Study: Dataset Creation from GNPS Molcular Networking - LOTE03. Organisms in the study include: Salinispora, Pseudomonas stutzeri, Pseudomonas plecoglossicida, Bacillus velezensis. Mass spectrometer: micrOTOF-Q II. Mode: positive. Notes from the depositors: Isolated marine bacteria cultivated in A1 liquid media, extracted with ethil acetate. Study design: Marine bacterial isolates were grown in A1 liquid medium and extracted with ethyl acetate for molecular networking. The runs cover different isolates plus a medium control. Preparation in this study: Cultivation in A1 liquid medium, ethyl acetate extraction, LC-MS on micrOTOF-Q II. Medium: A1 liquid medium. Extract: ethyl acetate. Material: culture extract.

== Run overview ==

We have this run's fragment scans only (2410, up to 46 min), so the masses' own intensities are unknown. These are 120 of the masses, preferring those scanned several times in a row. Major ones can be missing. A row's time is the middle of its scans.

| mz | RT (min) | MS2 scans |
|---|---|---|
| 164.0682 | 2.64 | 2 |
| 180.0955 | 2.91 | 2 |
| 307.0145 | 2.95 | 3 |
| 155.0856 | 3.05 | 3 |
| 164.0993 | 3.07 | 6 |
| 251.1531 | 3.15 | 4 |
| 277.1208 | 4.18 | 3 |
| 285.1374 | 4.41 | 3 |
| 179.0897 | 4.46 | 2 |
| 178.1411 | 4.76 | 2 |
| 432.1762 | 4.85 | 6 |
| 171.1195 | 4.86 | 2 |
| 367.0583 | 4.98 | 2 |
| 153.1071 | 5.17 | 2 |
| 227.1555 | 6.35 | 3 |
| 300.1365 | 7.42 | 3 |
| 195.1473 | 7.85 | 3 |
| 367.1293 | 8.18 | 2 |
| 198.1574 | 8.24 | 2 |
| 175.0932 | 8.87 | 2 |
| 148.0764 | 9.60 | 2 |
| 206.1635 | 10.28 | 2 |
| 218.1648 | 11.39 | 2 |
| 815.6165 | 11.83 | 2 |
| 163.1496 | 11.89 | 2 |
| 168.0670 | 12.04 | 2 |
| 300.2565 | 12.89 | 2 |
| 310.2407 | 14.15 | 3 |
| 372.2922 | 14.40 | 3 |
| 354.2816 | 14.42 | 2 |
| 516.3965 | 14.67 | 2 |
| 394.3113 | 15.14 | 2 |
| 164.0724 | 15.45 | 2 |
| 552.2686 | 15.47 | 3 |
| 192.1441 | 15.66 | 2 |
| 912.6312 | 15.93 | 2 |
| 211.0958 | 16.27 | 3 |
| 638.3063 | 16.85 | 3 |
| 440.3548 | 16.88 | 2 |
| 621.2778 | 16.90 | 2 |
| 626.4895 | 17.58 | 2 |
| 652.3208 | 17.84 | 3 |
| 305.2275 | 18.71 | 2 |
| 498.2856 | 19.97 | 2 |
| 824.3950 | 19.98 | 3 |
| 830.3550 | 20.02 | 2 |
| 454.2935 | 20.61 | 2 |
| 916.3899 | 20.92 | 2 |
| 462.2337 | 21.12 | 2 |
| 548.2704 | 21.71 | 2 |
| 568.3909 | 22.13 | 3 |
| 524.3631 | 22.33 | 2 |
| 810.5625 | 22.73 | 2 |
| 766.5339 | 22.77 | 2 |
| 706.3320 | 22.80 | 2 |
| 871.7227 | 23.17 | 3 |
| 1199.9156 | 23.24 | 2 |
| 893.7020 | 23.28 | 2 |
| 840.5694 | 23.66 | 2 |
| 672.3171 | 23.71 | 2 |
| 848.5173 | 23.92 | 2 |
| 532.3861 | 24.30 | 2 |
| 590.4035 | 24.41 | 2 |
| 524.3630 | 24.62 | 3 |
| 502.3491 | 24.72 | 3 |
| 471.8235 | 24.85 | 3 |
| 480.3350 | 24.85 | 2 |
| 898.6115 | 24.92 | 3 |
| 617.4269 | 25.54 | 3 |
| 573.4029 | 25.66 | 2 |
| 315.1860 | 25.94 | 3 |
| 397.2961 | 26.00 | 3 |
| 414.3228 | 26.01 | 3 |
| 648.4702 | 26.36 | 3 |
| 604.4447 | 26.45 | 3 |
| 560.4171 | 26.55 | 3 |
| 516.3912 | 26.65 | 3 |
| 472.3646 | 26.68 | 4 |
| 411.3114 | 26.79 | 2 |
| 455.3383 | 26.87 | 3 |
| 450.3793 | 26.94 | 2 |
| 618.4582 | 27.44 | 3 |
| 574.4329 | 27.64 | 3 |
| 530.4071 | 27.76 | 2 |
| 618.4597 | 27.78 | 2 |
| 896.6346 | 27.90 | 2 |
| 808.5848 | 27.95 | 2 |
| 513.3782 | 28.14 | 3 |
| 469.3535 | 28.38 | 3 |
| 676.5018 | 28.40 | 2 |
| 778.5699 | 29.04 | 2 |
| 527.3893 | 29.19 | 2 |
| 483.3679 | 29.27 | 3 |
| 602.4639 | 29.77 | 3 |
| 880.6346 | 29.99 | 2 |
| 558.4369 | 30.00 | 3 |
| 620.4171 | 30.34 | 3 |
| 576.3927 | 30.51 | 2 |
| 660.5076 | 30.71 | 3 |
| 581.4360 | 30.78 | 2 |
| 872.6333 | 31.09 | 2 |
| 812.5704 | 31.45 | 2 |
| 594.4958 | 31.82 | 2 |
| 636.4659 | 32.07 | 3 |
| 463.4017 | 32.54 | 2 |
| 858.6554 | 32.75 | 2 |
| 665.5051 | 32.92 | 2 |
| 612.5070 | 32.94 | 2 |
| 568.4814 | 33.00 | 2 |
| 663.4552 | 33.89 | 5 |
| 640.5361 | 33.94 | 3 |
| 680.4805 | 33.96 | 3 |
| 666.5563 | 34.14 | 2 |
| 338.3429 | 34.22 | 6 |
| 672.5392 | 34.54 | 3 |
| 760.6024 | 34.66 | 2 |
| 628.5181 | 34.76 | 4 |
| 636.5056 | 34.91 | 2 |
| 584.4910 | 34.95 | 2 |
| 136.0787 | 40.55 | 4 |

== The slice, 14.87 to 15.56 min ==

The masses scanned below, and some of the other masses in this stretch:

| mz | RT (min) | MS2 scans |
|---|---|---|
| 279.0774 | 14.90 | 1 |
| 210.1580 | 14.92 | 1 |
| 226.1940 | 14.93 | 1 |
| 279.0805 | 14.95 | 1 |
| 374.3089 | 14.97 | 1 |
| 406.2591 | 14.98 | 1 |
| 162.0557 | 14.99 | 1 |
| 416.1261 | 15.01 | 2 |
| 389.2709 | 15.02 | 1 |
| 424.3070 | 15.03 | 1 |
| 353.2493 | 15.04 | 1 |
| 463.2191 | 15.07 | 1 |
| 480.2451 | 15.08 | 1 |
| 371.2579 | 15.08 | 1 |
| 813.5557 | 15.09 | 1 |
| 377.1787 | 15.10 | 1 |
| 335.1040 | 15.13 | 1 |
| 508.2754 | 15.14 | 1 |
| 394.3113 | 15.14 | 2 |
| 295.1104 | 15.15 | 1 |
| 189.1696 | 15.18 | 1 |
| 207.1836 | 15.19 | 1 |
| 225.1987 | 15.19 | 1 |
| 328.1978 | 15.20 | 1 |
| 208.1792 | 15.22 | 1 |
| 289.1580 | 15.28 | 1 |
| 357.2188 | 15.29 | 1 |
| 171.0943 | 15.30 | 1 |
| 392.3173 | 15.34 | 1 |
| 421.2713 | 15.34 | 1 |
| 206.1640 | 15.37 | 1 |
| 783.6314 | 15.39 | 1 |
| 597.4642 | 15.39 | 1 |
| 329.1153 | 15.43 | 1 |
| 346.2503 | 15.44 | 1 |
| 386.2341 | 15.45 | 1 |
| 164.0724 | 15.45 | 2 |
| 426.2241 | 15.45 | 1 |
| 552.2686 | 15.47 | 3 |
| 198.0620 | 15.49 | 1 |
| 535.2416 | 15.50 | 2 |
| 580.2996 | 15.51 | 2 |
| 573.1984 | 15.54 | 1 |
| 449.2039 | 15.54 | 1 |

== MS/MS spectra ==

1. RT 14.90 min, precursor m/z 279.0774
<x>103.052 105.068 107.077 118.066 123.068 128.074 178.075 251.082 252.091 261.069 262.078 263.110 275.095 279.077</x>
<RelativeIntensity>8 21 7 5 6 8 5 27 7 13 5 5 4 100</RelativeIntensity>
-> Tentative composition C16H11N2O3+.

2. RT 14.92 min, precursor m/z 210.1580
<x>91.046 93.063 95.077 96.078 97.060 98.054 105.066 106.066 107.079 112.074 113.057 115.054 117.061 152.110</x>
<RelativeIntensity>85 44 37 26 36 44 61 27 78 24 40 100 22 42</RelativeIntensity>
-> Formula: undetermined. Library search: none.

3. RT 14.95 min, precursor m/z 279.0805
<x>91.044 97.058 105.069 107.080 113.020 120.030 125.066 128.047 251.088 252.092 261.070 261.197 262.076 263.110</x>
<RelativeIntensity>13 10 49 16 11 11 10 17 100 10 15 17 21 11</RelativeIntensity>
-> Tentative composition C16H11N2O3+. This scan alone may not settle the call.

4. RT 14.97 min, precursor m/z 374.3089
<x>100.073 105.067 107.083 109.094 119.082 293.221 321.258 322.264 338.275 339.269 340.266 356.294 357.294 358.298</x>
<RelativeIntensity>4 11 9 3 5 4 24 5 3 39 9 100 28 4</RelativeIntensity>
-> Ion formula C24H40NO2+; adduct and structure open. Confidence 0.99. Likely class: Steroids and steroid derivatives.
Peak assignments: m/z 321.258 C24H33+ loss of 2 H2O + NH3; m/z 339.269 C24H35O+ loss of H2O + NH3; m/z 340.266 C23H34NO+; m/z 356.294 C24H38NO+ loss of H2O

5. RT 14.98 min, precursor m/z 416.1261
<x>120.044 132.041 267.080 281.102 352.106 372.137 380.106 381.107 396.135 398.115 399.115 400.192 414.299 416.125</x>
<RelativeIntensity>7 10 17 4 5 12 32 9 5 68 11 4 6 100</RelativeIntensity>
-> Mass differences fit H2O to 398.115, 2 H2O to 380.106, CO2 to 372.137. Candidate ion formulas, none certain: C18H21F3N3O3S+ 0.62; C23H18N3O5+ 0.30. The first would be C18H20F3N3O3S as [M+H]+. Under C18H21F3N3O3S+: assigned ions: 398.115 C18H19F3N3O2S+, 380.106 C18H17F3N3OS+, 372.137 C17H21F3N3OS+, 132.041 C3H6N3O3+, 120.044 C7H6NO+. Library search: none.

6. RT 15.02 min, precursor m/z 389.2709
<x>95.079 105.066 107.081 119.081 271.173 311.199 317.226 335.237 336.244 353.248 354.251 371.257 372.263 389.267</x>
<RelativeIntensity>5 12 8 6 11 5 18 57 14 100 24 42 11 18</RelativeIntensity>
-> Ion C24H37O4+, likely [M+H]+ of C24H36O4; structure open. Confidence 0.79. Likely class: Steroids and steroid derivatives.
Peak assignments: m/z 311.199 C21H27O2+; m/z 317.226 C24H29+; m/z 335.237 C24H31O+ loss of 3 H2O; m/z 353.248 C24H33O2+ loss of 2 H2O; m/z 371.257 C24H35O3+ loss of H2O; m/z 389.267 C24H37O4+ (precursor)

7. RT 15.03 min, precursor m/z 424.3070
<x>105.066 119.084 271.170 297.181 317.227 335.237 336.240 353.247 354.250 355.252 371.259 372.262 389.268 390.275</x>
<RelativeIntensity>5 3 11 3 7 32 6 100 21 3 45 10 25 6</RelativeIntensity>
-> [M+NH4]+ of C24H38O5; probably 7-Ketodeoxycholic acid, CC(CCC(=O)O)C1CCC2C3C(=O)CC4CC(O)CCC4(C)C3CC(O)C12C or a near isomer. Confidence 0.85.
Peak assignments: m/z 335.237 C24H31O+; m/z 353.247 C24H33O2+; m/z 371.259 C24H35O3+ loss of 2 H2O + NH3; m/z 389.268 C24H37O4+ loss of H2O + NH3
Structure candidates for C24H38O5 [M+NH4]+, most likely first: 7-Ketodeoxycholic acid, CC(CCC(=O)O)C1CCC2C3C(=O)CC4CC(O)CCC4(C)C3CC(O)C12C: 0.47; something else: 0.53

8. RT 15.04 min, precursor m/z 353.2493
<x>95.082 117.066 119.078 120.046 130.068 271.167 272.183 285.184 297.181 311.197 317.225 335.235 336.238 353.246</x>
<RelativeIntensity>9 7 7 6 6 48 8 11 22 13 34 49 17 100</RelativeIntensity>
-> Elutes with scan 6, and together they fit one molecule, C24H36O4, as [M+H]+ there and [M+H-2H2O]+ here. So this ion is probably C24H33O2+.
Peak assignments: m/z 271.167 C18H23O2+ loss of C6H10; m/z 285.184 C19H25O2+ loss of C5H8; m/z 311.197 C21H27O2+ loss of C3H6; m/z 317.225 C24H29+ loss of 2 H2O; m/z 335.235 C24H31O+ loss of H2O; m/z 353.246 C24H33O2+ (precursor)

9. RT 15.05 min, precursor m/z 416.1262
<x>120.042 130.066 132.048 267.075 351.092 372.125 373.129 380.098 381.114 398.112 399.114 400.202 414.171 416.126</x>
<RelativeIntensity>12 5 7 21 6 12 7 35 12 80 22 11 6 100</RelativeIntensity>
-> Best formula C18H20F3N3O3S as [M+H]+; not identified further.
Peak assignments: m/z 132.048 C5H10NOS+; m/z 351.092 C17H14F3N2O3+; m/z 398.112 C18H19F3N3O2S+ loss of H2O; m/z 416.126 C18H21F3N3O3S+ (precursor)

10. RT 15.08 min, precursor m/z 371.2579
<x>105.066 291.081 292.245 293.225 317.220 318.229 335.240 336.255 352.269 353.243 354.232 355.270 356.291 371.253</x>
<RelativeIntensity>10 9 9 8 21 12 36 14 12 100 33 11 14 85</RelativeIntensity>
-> Comes out with scan 7, and together they fit one molecule, C24H38O5, as [M+NH4]+ there and [M+H-2H2O]+ here. From this scan alone: Mass differences fit NH3 to 354.232, H2O to 353.243. Formula: undetermined. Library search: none.

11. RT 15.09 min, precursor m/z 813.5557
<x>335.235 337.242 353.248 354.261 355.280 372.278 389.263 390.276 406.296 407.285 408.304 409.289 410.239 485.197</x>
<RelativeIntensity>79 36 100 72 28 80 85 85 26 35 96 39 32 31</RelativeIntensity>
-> Elutes with scan 7, and the two masses fit one molecule, C24H38O5, as [M+NH4]+ there and [2M+H]+ here. That would make the ion C48H77O10+.
Peak assignments: m/z 335.235 C24H31O+; m/z 337.242 C20H33O4+; m/z 353.248 C24H33O2+; m/z 409.289 C31H37+

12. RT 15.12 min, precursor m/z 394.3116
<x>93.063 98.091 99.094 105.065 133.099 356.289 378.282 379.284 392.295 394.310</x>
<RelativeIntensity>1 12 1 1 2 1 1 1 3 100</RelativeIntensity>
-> Ion formula C27H40NO+; adduct and structure open.

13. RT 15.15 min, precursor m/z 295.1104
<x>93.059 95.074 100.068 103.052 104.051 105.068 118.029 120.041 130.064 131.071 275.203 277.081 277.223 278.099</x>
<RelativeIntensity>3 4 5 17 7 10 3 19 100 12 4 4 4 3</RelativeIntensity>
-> Tentative composition C17H15N2O3+. Confidence 0.62.
Peak assignments: m/z 103.052 C3H7N2O2+; m/z 104.051 C7H6N+; m/z 105.068 C8H9+; m/z 130.064 C9H8N+
Structure candidates for C17H14N2O3 [M+H]+, most likely first: 2-[[2-(1H-indol-3-yl)acetyl]amino]benzoic acid, O=C(Cc1c[nH]c2ccccc12)Nc1ccccc1C(=O)O: 0.20; 4-[[2-(1H-indol-3-yl)acetyl]amino]benzoic acid, O=C(Cc1c[nH]c2ccccc12)Nc1ccc(C(=O)O)cc1: 0.06; something else: 0.74

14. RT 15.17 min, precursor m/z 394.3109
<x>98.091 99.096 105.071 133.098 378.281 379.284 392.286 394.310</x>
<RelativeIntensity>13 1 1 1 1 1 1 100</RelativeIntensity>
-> Ion formula C27H40NO+; adduct and structure open.

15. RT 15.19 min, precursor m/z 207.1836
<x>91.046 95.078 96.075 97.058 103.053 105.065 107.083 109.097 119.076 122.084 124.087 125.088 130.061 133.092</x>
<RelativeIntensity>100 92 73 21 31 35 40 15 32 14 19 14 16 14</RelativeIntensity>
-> Formula: undetermined. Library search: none.

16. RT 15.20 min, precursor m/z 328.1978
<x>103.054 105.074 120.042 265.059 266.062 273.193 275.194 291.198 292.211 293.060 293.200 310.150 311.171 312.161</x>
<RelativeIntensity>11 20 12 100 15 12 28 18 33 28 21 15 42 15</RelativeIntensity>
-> Mass differences fit NH3 to 311.171. Formula: undetermined. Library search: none.

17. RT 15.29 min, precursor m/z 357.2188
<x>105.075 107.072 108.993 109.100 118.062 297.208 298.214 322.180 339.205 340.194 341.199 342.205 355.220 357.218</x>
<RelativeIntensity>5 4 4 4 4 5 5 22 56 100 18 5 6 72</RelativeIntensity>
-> Tentative composition C21H29N2O3+. Confidence 0.87.
Peak assignments: m/z 107.072 C4H11O3+; m/z 109.100 C8H13+; m/z 298.214 C20H28NO+ loss of CHNO2; m/z 322.180 C21H24NO2+ loss of H2O + NH3; m/z 339.205 C21H27N2O2+ loss of H2O; m/z 340.194 C21H26NO3+ loss of NH3; m/z 357.218 C21H29N2O3+ (precursor)
Structure candidates for C21H25NO3 [M+NH4]+, most likely first: nalmefene, C=C1CCC2(O)C3Cc4ccc(O)c5c4C2(CCN3CC2CC2)C1O5: 0.25; something else: 0.75

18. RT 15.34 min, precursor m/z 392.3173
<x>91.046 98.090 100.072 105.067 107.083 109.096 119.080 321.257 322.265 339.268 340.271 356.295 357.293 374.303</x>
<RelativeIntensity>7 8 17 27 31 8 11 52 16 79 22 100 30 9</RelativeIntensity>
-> Ion C24H42NO3+, likely [M+H]+ of C24H41NO3; structure open. Confidence 0.96. Likely class: Steroids and steroid derivatives.
Peak assignments: m/z 321.257 C24H33+; m/z 339.268 C24H35O+ loss of 2 H2O + NH3; m/z 356.295 C24H38NO+ loss of 2 H2O; m/z 374.303 C24H40NO2+ loss of H2O
Structure candidates for C24H41NO3 [M+H]+, most likely first: CC(CCC(N)=O)C1CCC2C3CCC4CC(O)CCC4(C)C3CC(O)C12C: 0.12; CC(CCC(N)=O)C1CCC2C3C(O)CC4CC(O)CCC4(C)C3CCC12C: 0.11; CC(CCC(N)=O)C1CCC2C3CC(O)C4CC(O)CCC4(C)C3CCC12C (in silico): 0.04; something else: 0.73

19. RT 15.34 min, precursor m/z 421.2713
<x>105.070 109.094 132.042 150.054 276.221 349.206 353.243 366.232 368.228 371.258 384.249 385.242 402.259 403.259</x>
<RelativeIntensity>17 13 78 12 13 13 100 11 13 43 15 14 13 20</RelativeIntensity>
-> Tentative composition C23H37N2O5+. Confidence 0.58.
Peak assignments: m/z 105.070 C8H9+; m/z 150.054 C8H8NO2+; m/z 353.243 C19H33N2O4+ loss of C4H4O; m/z 371.258 C19H35N2O5+ loss of C4H2; m/z 403.259 C23H35N2O4+ loss of H2O

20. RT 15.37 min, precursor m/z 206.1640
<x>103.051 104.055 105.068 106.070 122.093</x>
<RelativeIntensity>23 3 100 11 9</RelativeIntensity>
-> Tentative composition C12H20N3+. This scan alone may not settle the call. Some main peaks are unassigned, so the spectrum may be mixed.

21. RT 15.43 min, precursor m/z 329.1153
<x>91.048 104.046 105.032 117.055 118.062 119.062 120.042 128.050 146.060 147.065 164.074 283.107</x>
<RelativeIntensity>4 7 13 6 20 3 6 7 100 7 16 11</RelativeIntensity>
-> Best formula C17H16N2O5 as [M+H]+; not identified further.
Peak assignments: m/z 105.032 C7H5O+; m/z 117.055 C5H9O3+; m/z 128.050 C9H6N+; m/z 146.060 C9H8NO+; m/z 283.107 C16H15N2O3+ loss of CH2O2

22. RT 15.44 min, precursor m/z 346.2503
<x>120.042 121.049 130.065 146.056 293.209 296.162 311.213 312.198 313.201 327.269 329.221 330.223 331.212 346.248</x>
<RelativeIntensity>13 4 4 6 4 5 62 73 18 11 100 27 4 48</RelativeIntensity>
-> Mass differences fit NH3 to 329.221, H2O + NH3 to 311.213. Candidate ion formulas, none certain: C20H32N3O2+ 0.73. The first would be C20H31N3O2 as [M+H]+. Under C20H32N3O2+: fragments: 329.221 C20H29N2O2+, 311.213 C20H27N2O+, 130.065 C9H8N+. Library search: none.

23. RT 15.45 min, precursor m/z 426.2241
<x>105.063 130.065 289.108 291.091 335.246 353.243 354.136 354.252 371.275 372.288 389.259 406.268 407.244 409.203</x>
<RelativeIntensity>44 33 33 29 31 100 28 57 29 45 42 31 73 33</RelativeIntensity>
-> Formula: undetermined. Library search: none.

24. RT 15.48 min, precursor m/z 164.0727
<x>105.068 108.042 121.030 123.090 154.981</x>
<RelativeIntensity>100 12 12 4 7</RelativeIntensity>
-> Candidate ion formulas, none certain: C9H10NO2+ 0.39. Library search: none.

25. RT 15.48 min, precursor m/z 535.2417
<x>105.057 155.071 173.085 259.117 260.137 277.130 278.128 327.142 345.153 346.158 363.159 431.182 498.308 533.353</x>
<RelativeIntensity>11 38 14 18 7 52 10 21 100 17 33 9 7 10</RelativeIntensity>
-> Candidate ion formulas, none certain: C25H35N4O9+ 0.09. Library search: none.

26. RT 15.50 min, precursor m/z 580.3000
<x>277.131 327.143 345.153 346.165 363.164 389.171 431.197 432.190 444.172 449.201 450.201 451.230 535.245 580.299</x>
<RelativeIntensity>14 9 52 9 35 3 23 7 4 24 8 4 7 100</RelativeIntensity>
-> Tentative composition C26H46NO13+. This scan alone may not settle the call. Confidence 0.69.
Peak assignments: m/z 327.143 C16H23O7+; m/z 345.153 C16H25O8+; m/z 363.164 C16H27O9+; m/z 432.190 C19H30NO10+; m/z 444.172 C16H30NO13+; m/z 449.201 C20H33O11+; m/z 450.201 C19H32NO11+; m/z 451.230 C24H35O8+; m/z 535.245 C24H39O13+ loss of C2H7N; m/z 580.299 C26H46NO13+ (precursor)

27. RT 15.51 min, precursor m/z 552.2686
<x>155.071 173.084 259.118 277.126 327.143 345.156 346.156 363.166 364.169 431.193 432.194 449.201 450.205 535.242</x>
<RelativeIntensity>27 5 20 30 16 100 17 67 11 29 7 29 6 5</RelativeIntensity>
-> Formula: undetermined. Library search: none.

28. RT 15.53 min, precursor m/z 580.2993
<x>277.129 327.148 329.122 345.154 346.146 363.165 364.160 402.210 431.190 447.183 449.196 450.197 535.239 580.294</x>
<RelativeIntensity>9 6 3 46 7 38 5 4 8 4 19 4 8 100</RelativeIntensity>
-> Ion C26H46NO13+, likely [M+NH4]+ of C26H42O13; structure open. This scan alone may not settle the call. Confidence 0.75.
Peak assignments: m/z 277.129 C12H21O7+; m/z 327.148 C16H23O7+; m/z 329.122 C15H21O8+; m/z 345.154 C16H25O8+; m/z 363.165 C16H27O9+; m/z 364.160 C15H26NO9+; m/z 431.190 C20H31O10+; m/z 447.183 C20H31O11+; m/z 535.239 C24H39O13+ loss of C2H7N; m/z 580.294 C26H46NO13+ (precursor)
Structure candidates for C26H42O13 [M+NH4]+, most likely first: CCOC(=O)CC(C)OC(=O)CC(C)OC(=O)CC(C)OC(=O)CC(C)OC(=O)CC(C)OC(=O)CC(C)O (in silico): 0.13; something else: 0.87

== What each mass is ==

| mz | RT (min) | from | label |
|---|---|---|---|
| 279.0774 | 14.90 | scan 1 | tentatively C16H11N2O3+ |
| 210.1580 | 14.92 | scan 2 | unlabelled |
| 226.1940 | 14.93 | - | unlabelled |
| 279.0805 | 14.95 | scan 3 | tentatively C16H11N2O3+ |
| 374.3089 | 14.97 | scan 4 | C24H40NO2+ |
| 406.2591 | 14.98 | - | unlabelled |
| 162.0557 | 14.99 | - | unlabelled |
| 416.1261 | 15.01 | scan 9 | probably C18H20F3N3O3S [M+H]+ |
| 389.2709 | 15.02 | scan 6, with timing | probably [M+H-H2O]+ of the molecule that gives 424.3070 (likely 7-Ketodeoxycholic acid or an isomer) |
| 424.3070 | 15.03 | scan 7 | likely 7-Ketodeoxycholic acid or an isomer, C24H38O5 [M+NH4]+ |
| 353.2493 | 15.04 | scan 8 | tentatively C24H33O2+ |
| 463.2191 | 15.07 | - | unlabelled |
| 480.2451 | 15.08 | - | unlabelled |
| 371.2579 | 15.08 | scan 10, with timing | probably [M+H-2H2O]+ of the molecule that gives 424.3070 (likely 7-Ketodeoxycholic acid or an isomer) |
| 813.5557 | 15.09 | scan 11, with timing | probably [2M+H]+ of the molecule that gives 424.3070 (likely 7-Ketodeoxycholic acid or an isomer) |
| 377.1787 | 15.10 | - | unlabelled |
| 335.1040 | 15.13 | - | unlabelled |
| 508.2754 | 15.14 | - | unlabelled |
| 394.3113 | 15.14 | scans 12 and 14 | probably C27H40NO+ |
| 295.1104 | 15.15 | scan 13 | tentatively C17H15N2O3+ |
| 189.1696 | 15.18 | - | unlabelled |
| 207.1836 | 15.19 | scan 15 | unlabelled |
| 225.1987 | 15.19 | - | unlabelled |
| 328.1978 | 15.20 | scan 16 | unlabelled |
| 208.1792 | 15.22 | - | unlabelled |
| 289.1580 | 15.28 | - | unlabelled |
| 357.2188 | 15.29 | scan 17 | tentatively C21H29N2O3+ |
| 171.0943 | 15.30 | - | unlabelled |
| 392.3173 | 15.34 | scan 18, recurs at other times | probably C24H41NO3 [M+H]+ (perhaps background, or a peak's tail) |
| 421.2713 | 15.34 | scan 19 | tentatively C23H37N2O5+ |
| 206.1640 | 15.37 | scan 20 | tentatively C12H20N3+ (the spectrum may be mixed) |
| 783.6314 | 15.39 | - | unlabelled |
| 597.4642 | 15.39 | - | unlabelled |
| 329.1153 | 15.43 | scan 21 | probably C17H16N2O5 [M+H]+ |
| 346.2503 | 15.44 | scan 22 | unlabelled |
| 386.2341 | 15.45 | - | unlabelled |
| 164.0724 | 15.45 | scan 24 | unlabelled |
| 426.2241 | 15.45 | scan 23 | unlabelled |
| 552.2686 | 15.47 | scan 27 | unlabelled |
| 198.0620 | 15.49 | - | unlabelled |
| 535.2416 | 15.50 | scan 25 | unlabelled |
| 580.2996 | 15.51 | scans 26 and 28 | probably C26H42O13 [M+NH4]+ |
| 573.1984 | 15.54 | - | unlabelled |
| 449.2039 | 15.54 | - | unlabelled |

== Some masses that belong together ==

- At 15.03 min, 4 masses probably come from one molecule, likely 7-Ketodeoxycholic acid or an isomer (C24H38O5): 424.3070 [M+NH4]+, 389.2709 [M+H-H2O]+, 371.2579 [M+H-2H2O]+ and 813.5557 [2M+H]+.